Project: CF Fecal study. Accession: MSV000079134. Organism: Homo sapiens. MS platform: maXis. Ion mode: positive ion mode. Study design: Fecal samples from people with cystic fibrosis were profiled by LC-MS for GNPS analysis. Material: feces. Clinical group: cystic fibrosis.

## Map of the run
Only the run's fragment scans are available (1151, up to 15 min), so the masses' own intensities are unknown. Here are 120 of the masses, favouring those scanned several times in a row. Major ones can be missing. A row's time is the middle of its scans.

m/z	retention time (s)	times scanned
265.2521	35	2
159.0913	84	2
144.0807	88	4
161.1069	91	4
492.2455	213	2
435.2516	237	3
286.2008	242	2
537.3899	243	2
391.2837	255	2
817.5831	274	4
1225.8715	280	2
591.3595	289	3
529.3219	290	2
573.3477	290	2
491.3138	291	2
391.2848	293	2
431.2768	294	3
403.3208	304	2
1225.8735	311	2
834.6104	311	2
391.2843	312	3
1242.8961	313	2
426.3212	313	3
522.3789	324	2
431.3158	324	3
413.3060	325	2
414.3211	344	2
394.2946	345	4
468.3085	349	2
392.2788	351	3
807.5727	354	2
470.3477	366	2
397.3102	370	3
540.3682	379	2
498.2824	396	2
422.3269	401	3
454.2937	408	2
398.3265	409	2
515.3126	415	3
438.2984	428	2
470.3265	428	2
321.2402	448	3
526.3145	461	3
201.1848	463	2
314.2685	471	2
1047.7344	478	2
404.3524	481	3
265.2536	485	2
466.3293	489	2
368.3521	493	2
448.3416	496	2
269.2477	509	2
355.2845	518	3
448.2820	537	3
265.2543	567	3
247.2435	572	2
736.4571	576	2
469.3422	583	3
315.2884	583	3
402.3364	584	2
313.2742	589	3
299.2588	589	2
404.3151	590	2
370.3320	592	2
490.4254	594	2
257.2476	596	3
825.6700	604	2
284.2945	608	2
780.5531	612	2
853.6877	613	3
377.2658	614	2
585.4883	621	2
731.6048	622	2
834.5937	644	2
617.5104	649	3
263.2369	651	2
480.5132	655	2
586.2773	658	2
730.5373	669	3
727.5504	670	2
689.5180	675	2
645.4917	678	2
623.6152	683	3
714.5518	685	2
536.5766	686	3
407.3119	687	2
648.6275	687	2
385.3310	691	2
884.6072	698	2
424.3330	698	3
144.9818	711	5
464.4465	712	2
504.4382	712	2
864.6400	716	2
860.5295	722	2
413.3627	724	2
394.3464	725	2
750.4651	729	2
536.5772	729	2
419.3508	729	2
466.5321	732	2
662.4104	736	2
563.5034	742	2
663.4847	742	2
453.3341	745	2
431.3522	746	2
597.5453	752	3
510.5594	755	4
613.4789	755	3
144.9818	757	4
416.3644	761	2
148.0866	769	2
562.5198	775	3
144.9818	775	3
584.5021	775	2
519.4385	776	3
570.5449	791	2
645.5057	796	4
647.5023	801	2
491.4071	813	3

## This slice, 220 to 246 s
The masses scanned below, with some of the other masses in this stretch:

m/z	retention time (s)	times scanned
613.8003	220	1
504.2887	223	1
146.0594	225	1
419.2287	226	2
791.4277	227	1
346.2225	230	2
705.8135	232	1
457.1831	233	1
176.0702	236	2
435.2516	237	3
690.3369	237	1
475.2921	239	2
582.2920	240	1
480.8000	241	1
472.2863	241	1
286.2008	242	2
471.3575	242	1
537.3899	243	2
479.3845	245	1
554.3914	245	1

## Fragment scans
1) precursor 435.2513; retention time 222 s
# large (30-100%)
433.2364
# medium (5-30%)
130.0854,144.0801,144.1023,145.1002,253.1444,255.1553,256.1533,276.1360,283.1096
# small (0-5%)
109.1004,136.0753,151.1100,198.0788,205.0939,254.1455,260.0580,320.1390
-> By mass alone: 145.1002 C11H13+, 144.1023 C7H14NO2+, 144.0801 C10H10N+.

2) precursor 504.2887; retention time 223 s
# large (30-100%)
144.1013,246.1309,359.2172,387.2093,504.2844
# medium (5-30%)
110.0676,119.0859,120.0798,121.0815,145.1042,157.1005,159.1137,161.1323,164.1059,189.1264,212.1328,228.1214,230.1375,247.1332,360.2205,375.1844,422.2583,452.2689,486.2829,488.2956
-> By mass alone: 161.1323 C12H17+, 157.1005 C12H13+, 120.0798 C8H10N+, 119.0859 C9H11+.

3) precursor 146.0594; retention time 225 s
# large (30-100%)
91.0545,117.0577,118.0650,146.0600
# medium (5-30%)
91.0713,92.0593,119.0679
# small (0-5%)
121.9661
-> Ion formula C9H8NO+; adduct and structure open.
Peak assignments:
  91.0545 C7H7+ (C2HNO lost)
  117.0577 C8H7N+•
  118.0650 C8H8N+ (CO lost)
  146.0600 precursor

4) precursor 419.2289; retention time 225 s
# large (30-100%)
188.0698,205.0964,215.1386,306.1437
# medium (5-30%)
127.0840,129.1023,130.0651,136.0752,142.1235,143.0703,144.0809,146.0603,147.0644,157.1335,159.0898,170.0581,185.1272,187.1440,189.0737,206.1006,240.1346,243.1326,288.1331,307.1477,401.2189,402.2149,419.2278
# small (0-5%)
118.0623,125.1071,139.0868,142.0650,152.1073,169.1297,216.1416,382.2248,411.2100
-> C21H31N4O5+; most likely C21H30N4O5 as [M+H]+. No structure assigned. Likely class: Polypeptides.
Candidates for C21H30N4O5 [M+H]+, with the chance of each:
  CCC(C)C(N)C(=O)NC(C(=O)NC(Cc1c[nH]c2ccccc12)C(=O)O)C(C)O (0.07)
  CC(C)CC(N)C(=O)NC(C(=O)NC(Cc1c[nH]c2ccccc12)C(=O)O)C(C)O (0.04)
  none of these (0.89)
Peak assignments:
  125.1071 C7H13N2+
  129.1023 C6H13N2O+
  130.0651 C9H8N+
  136.0752 C8H10NO+
  139.0868 C7H11N2O+
  142.0650 C10H8N+
  143.0703 C7H11O3+
  144.0809 C10H10N+
  146.0603 C9H8NO+
  157.1335 C8H17N2O+
  185.1272 C9H17N2O2+
  187.1440 C9H19N2O2+
  188.0698 C11H10NO2+
  205.0964 C11H13N2O2+
  215.1386 C10H19N2O3+
  240.1346 C11H18N3O3+ (C10H13NO2 lost)
  243.1326 C11H19N2O4+ (C10H12N2O lost)
  288.1331 C15H18N3O3+ (C6H13NO2 lost)
  306.1437 C15H20N3O4+ (C6H11NO lost)
  401.2189 C21H29N4O4+ (H2O lost)
  419.2278 precursor

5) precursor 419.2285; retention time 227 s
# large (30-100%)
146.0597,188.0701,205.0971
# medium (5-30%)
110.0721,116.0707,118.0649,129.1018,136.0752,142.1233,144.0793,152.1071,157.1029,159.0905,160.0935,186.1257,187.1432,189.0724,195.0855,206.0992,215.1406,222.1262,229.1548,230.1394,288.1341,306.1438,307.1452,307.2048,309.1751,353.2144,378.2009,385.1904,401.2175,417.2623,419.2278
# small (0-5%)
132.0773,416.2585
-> C21H31N4O5+; most likely C21H30N4O5 as [M+H]+. No structure assigned.
Candidates for C21H30N4O5 [M+H]+, with the chance of each:
  CCC(C)C(N)C(=O)NC(C(=O)NC(Cc1c[nH]c2ccccc12)C(=O)O)C(C)O (0.07)
  CC(C)CC(N)C(=O)NC(C(=O)NC(Cc1c[nH]c2ccccc12)C(=O)O)C(C)O (0.04)
  none of these (0.89)
Peak assignments:
  116.0707 C5H10NO2+
  118.0649 C8H8N+
  129.1018 C6H13N2O+
  132.0773 C4H10N3O2+
  136.0752 C8H10NO+
  142.1233 C8H16NO+
  146.0597 C9H8NO+
  152.1071 C9H14NO+
  159.0905 C10H11N2+
  187.1432 C9H19N2O2+
  188.0701 C11H10NO2+
  205.0971 C11H13N2O2+
  215.1406 C13H17N3+•
  222.1262 C16H16N+ (C5H15N3O5 lost)
  229.1548 C11H21N2O3+ (C10H10N2O2 lost)
  230.1394 C11H20NO4+ (C10H11N3O lost)
  288.1341 C15H18N3O3+ (C6H13NO2 lost)
  306.1438 C15H20N3O4+ (C6H11NO lost)
  378.2009 C19H28N3O5+ (C2H3N lost)
  401.2175 C21H29N4O4+ (H2O lost)
  419.2278 precursor

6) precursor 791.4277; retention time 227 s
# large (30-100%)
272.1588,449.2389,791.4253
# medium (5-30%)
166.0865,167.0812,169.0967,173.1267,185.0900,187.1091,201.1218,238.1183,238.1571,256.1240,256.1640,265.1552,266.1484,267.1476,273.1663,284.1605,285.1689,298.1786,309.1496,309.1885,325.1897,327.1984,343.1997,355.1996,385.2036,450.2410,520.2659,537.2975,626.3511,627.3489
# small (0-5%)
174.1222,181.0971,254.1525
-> Tentatively CC(NC(=O)C(NC(=O)C(N)C(C)O)C(C)C)C(=O)NC(C)C(=O)N1CCCC1C(=O)NC(CO)C(=O)NC(C(=O)NC(Cc1ccccc1)C(=O)O)C(C)C or a related isomer (C37H58N8O11, [M+H]+). Likely class: Polypeptides.
Candidates for C37H58N8O11 [M+H]+, with the chance of each:
  CC(NC(=O)C(NC(=O)C(N)C(C)O)C(C)C)C(=O)NC(C)C(=O)N1CCCC1C(=O)NC(CO)C(=O)NC(C(=O)NC(Cc1ccccc1)C(=O)O)C(C)C (0.41)
  CC(C)CC(NC(=O)C(N)CO)C(=O)NC(C)C(=O)NC(C)C(=O)N1CCCC1C(=O)NC(CO)C(=O)NC(C(=O)NC(Cc1ccccc1)C(=O)O)C(C)C (in silico) (0.04)
  none of these (0.55)
Peak assignments:
  166.0865 C9H12NO2+
  167.0812 C8H11N2O2+
  169.0967 C8H13N2O2+
  181.0971 C9H13N2O2+
  187.1091 C11H13N3+•
  238.1183 C11H16N3O3+
  238.1571 C14H22O3+•
  254.1525 C17H20NO+
  256.1240 C6H18N5O6+
  265.1552 C14H21N2O3+
  266.1484 C13H20N3O3+
  273.1663 C10H21N6O3+
  285.1689 C15H25O5+
  309.1885 C10H25N6O5+
  325.1897 C20H25N2O2+
  327.1984 C10H27N6O6+
  791.4253 precursor

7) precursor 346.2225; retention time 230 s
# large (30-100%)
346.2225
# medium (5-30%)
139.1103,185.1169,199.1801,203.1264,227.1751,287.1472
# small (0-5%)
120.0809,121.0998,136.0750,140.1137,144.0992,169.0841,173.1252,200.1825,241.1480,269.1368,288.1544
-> A weak lead: CAR 10:1;O2, C17H31NO6, [M+H]+.

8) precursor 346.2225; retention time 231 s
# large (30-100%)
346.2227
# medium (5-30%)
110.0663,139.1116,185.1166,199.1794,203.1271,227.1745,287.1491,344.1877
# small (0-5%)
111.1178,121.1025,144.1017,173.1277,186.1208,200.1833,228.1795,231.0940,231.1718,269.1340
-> Mass differences fit C3H9N to 287.1491. By mass alone: 144.1017 C7H14NO2+, 139.1116 C9H15O+.

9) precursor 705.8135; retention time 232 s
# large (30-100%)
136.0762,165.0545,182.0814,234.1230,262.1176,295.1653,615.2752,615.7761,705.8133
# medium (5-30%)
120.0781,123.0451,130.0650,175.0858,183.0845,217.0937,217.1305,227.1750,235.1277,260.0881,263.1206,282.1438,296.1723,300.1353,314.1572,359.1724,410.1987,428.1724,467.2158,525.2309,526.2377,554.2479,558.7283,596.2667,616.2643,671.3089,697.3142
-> By mass alone: 136.0762 C8H10NO+, 130.0650 C9H8N+.

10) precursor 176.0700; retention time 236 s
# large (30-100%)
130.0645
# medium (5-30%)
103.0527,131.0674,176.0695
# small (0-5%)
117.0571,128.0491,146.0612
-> Likely Indole-3-acetic acid, O=C(O)Cc1c[nH]c2ccccc12 (C10H9NO2, [M+H]+). Likely class: Indoles and derivatives.
Candidates for C10H9NO2 [M+H]+, with the chance of each:
  Indole-3-acetic acid, O=C(O)Cc1c[nH]c2ccccc12 (0.71)
  none of these (0.29)
Peak assignments:
  130.0645 C9H8N+ indolylmethyl (quinolinium)
  176.0695 precursor

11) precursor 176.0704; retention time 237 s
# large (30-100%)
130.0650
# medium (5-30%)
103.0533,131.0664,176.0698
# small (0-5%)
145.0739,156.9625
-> Likely Indole-3-acetic acid, O=C(O)Cc1c[nH]c2ccccc12 (C10H9NO2, [M+H]+). Likely class: Indoles and derivatives.
Candidates for C10H9NO2 [M+H]+, with the chance of each:
  Indole-3-acetic acid, O=C(O)Cc1c[nH]c2ccccc12 (0.71)
  none of these (0.29)
Peak assignments:
  103.0533 C8H7+ (C2H3NO2 lost)
  130.0650 C9H8N+ indolylmethyl (quinolinium)
  176.0698 precursor

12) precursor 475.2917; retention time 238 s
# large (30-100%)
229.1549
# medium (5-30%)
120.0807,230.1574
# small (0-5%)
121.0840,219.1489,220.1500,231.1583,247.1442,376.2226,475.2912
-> C25H39N4O5+; most likely C25H38N4O5 as [M+H]+. No structure assigned.
Candidates for C25H38N4O5 [M+H]+, with the chance of each:
  CCC(C)C(NC(=O)C1CCCN1C(=O)C(Cc1ccccc1)NC(=O)C(N)C(C)C)C(=O)O (in silico) (0.12)
  CC(C)CC(NC(=O)C1CCCN1C(=O)C(Cc1ccccc1)NC(=O)C(N)C(C)C)C(=O)O (in silico) (0.05)
  none of these (0.83)
Peak assignments:
  120.0807 C8H10N+
  219.1489 C13H19N2O+
  229.1549 C11H21N2O3+
  475.2912 precursor

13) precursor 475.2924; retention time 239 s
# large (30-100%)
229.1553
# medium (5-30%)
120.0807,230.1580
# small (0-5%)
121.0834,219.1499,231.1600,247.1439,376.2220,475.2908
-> Ion formula C25H39N4O5+; adduct and structure open.
Peak assignments:
  120.0807 C8H10N+
  229.1553 C11H21N2O3+
  247.1439 C14H19N2O2+
  475.2908 precursor

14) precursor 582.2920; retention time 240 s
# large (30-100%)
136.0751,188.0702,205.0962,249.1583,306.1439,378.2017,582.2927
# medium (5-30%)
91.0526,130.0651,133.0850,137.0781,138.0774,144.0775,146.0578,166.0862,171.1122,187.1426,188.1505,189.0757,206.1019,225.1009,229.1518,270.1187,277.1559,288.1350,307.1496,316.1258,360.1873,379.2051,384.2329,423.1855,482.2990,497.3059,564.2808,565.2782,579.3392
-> C30H40N5O7+; most likely C30H39N5O7 as [M+H]+. No structure assigned. Likely class: Polypeptides.
Candidates for C30H39N5O7 [M+H]+, with the chance of each:
  CCC(C)C(NC(=O)C(N)Cc1ccc(O)cc1)C(=O)NC(C(=O)NC(Cc1c[nH]c2ccccc12)C(=O)O)C(C)O (in silico) (0.09)
  CC(C)CC(NC(=O)C(N)Cc1ccc(O)cc1)C(=O)NC(C(=O)NC(Cc1c[nH]c2ccccc12)C(=O)O)C(C)O (in silico) (0.06)
  none of these (0.85)
Peak assignments:
  130.0651 C9H8N+
  136.0751 C8H10NO+
  166.0862 C9H12NO2+
  171.1122 C8H15N2O2+
  188.0702 C11H10NO2+
  188.1505 C7H18N5O+
  205.0962 C11H13N2O2+
  225.1009 C14H13N2O+
  270.1187 C10H16N5O4+
  277.1559 C18H19N3+•
  306.1439 C15H20N3O4+
  360.1873 C14H26N5O6+
  378.2017 C19H28N3O5+
  384.2329 C27H30NO+ (C3H10N4O6 lost)
  423.1855 C19H27N4O7+ (C11H13N lost)
  482.2990 C28H40N3O4+ (C2N2O3 lost)
  564.2808 C30H38N5O6+ (H2O lost)
  582.2927 precursor

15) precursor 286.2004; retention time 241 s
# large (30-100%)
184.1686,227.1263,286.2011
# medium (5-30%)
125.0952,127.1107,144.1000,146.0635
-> Best ion formula, uncertain: C15H28NO4+. Likely class: Fatty Acyls.
Peak assignments:
  125.0952 C8H13O+ (C7H15NO3 lost)
  127.1107 C8H15O+ (C7H13NO3 lost)
  184.1686 C11H22NO+ (C4H6O3 lost)
  227.1263 C12H19O4+ (C3H9N lost)
  286.2011 precursor

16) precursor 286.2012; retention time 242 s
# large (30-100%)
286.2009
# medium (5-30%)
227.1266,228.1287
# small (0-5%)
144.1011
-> Ion formula C15H28NO4+; adduct and structure open.
Peak assignments:
  144.1011 C7H14NO2+ (C8H14O2 lost)
  227.1266 C12H19O4+ (C3H9N lost)
  286.2009 precursor

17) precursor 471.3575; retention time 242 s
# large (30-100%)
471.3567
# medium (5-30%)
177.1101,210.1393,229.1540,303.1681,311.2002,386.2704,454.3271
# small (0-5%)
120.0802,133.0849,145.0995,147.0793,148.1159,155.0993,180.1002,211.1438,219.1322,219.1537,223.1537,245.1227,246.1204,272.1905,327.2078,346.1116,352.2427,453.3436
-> Best ion formula, uncertain: C29H47N2O3+.

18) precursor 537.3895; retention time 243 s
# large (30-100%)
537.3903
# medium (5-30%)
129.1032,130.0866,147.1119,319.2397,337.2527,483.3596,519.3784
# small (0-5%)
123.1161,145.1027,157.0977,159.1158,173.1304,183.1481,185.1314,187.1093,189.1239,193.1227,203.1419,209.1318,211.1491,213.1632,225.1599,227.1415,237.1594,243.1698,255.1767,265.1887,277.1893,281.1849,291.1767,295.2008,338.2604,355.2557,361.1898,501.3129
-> Ion formula C30H53N2O6+; adduct and structure open. Likely class: Steroids and steroid derivatives.
Candidates for C30H52N2O6 [M+H]+, with the chance of each:
  Lys-CA, CC(CCC(=O)NC(CCCCN)C(=O)O)C1CCC2C3C(O)CC4CC(O)CCC4(C)C3CC(O)C12C (0.20)
  CC(CCC(=O)NCCCCC(N)C(=O)O)C1CCC2C3C(O)C(O)C4CC(O)CCC4(C)C3CCC12C (in silico) (0.05)
  none of these (0.75)
Peak assignments:
  123.1161 C9H15+
  130.0866 C6H12NO2+
  147.1119 C6H15N2O2+
  157.0977 C7H13N2O2+
  159.1158 C12H15+
  183.1481 C10H19N2O+
  185.1314 C14H17+
  189.1239 C8H17N2O3+
  193.1227 C12H17O2+
  203.1419 C14H19O+
  209.1318 C16H17+
  213.1632 C16H21+
  225.1599 C12H21N2O2+
  227.1415 C16H19O+
  237.1594 C13H21N2O2+
  243.1698 C12H23N2O3+
  277.1893 C16H25N2O2+
  281.1849 C15H25N2O3+
  295.2008 C16H27N2O3+
  483.3596 C30H47N2O3+ (3 H2O lost)
  519.3784 C30H51N2O5+ (H2O lost)
  537.3903 precursor

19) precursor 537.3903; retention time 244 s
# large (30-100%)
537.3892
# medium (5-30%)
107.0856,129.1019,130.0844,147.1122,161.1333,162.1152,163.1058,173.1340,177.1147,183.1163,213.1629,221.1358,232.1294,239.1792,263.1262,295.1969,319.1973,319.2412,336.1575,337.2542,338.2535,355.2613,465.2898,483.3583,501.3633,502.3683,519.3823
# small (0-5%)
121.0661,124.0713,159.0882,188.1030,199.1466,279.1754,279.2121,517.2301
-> C30H53N2O6+; most likely C30H52N2O6 as [M+H]+. No structure assigned. Likely class: Steroids and steroid derivatives.
Candidates for C30H52N2O6 [M+H]+, with the chance of each:
  CC(CCC(=O)NCCCCC(N)C(=O)O)C1CCC2C3C(O)C(O)C4CC(O)CCC4(C)C3CCC12C (in silico) (0.11)
  Lys-CA, CC(CCC(=O)NC(CCCCN)C(=O)O)C1CCC2C3C(O)CC4CC(O)CCC4(C)C3CC(O)C12C (0.08)
  none of these (0.81)
Peak assignments:
  107.0856 C8H11+
  129.1019 C6H13N2O+
  147.1122 C6H15N2O2+
  162.1152 C10H14N2+•
  183.1163 C14H15+
  213.1629 C16H21+
  239.1792 C18H23+
  263.1262 C15H19O4+
  279.1754 C20H23O+
  336.1575 C18H24O6+•
  338.2535 C16H36NO6+ (C14H17N lost)
  483.3583 C30H47N2O3+ (3 H2O lost)
  537.3892 precursor

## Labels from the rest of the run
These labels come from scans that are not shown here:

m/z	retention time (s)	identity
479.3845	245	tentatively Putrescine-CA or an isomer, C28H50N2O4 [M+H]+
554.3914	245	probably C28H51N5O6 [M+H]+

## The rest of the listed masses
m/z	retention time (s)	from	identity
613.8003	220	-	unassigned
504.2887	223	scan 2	unassigned
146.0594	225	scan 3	C9H8NO+
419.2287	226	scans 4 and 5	probably C21H30N4O5 [M+H]+
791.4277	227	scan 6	tentatively CC(NC(=O)C(NC(=O)C(N)C(C)O)C(C)C)C(=O)NC(C)C(=O)N1CCCC1C(=O)NC(CO)C(=O)NC(C(=O)NC(Cc1ccccc1)C(=O)O)C(C)C or an isomer, C37H58N8O11 [M+H]+
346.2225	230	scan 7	tentatively CAR 10:1;O2, C17H31NO6 [M+H]+
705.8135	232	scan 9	unassigned
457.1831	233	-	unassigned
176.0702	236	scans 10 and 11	likely Indole-3-acetic acid, C10H9NO2 [M+H]+
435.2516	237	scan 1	unassigned
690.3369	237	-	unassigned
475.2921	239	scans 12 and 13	probably C25H38N4O5 [M+H]+
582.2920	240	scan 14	probably C30H39N5O7 [M+H]+
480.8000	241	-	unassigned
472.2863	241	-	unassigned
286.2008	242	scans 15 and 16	tentatively C15H28NO4+
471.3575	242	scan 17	tentatively C29H47N2O3+
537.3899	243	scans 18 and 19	probably C30H52N2O6 [M+H]+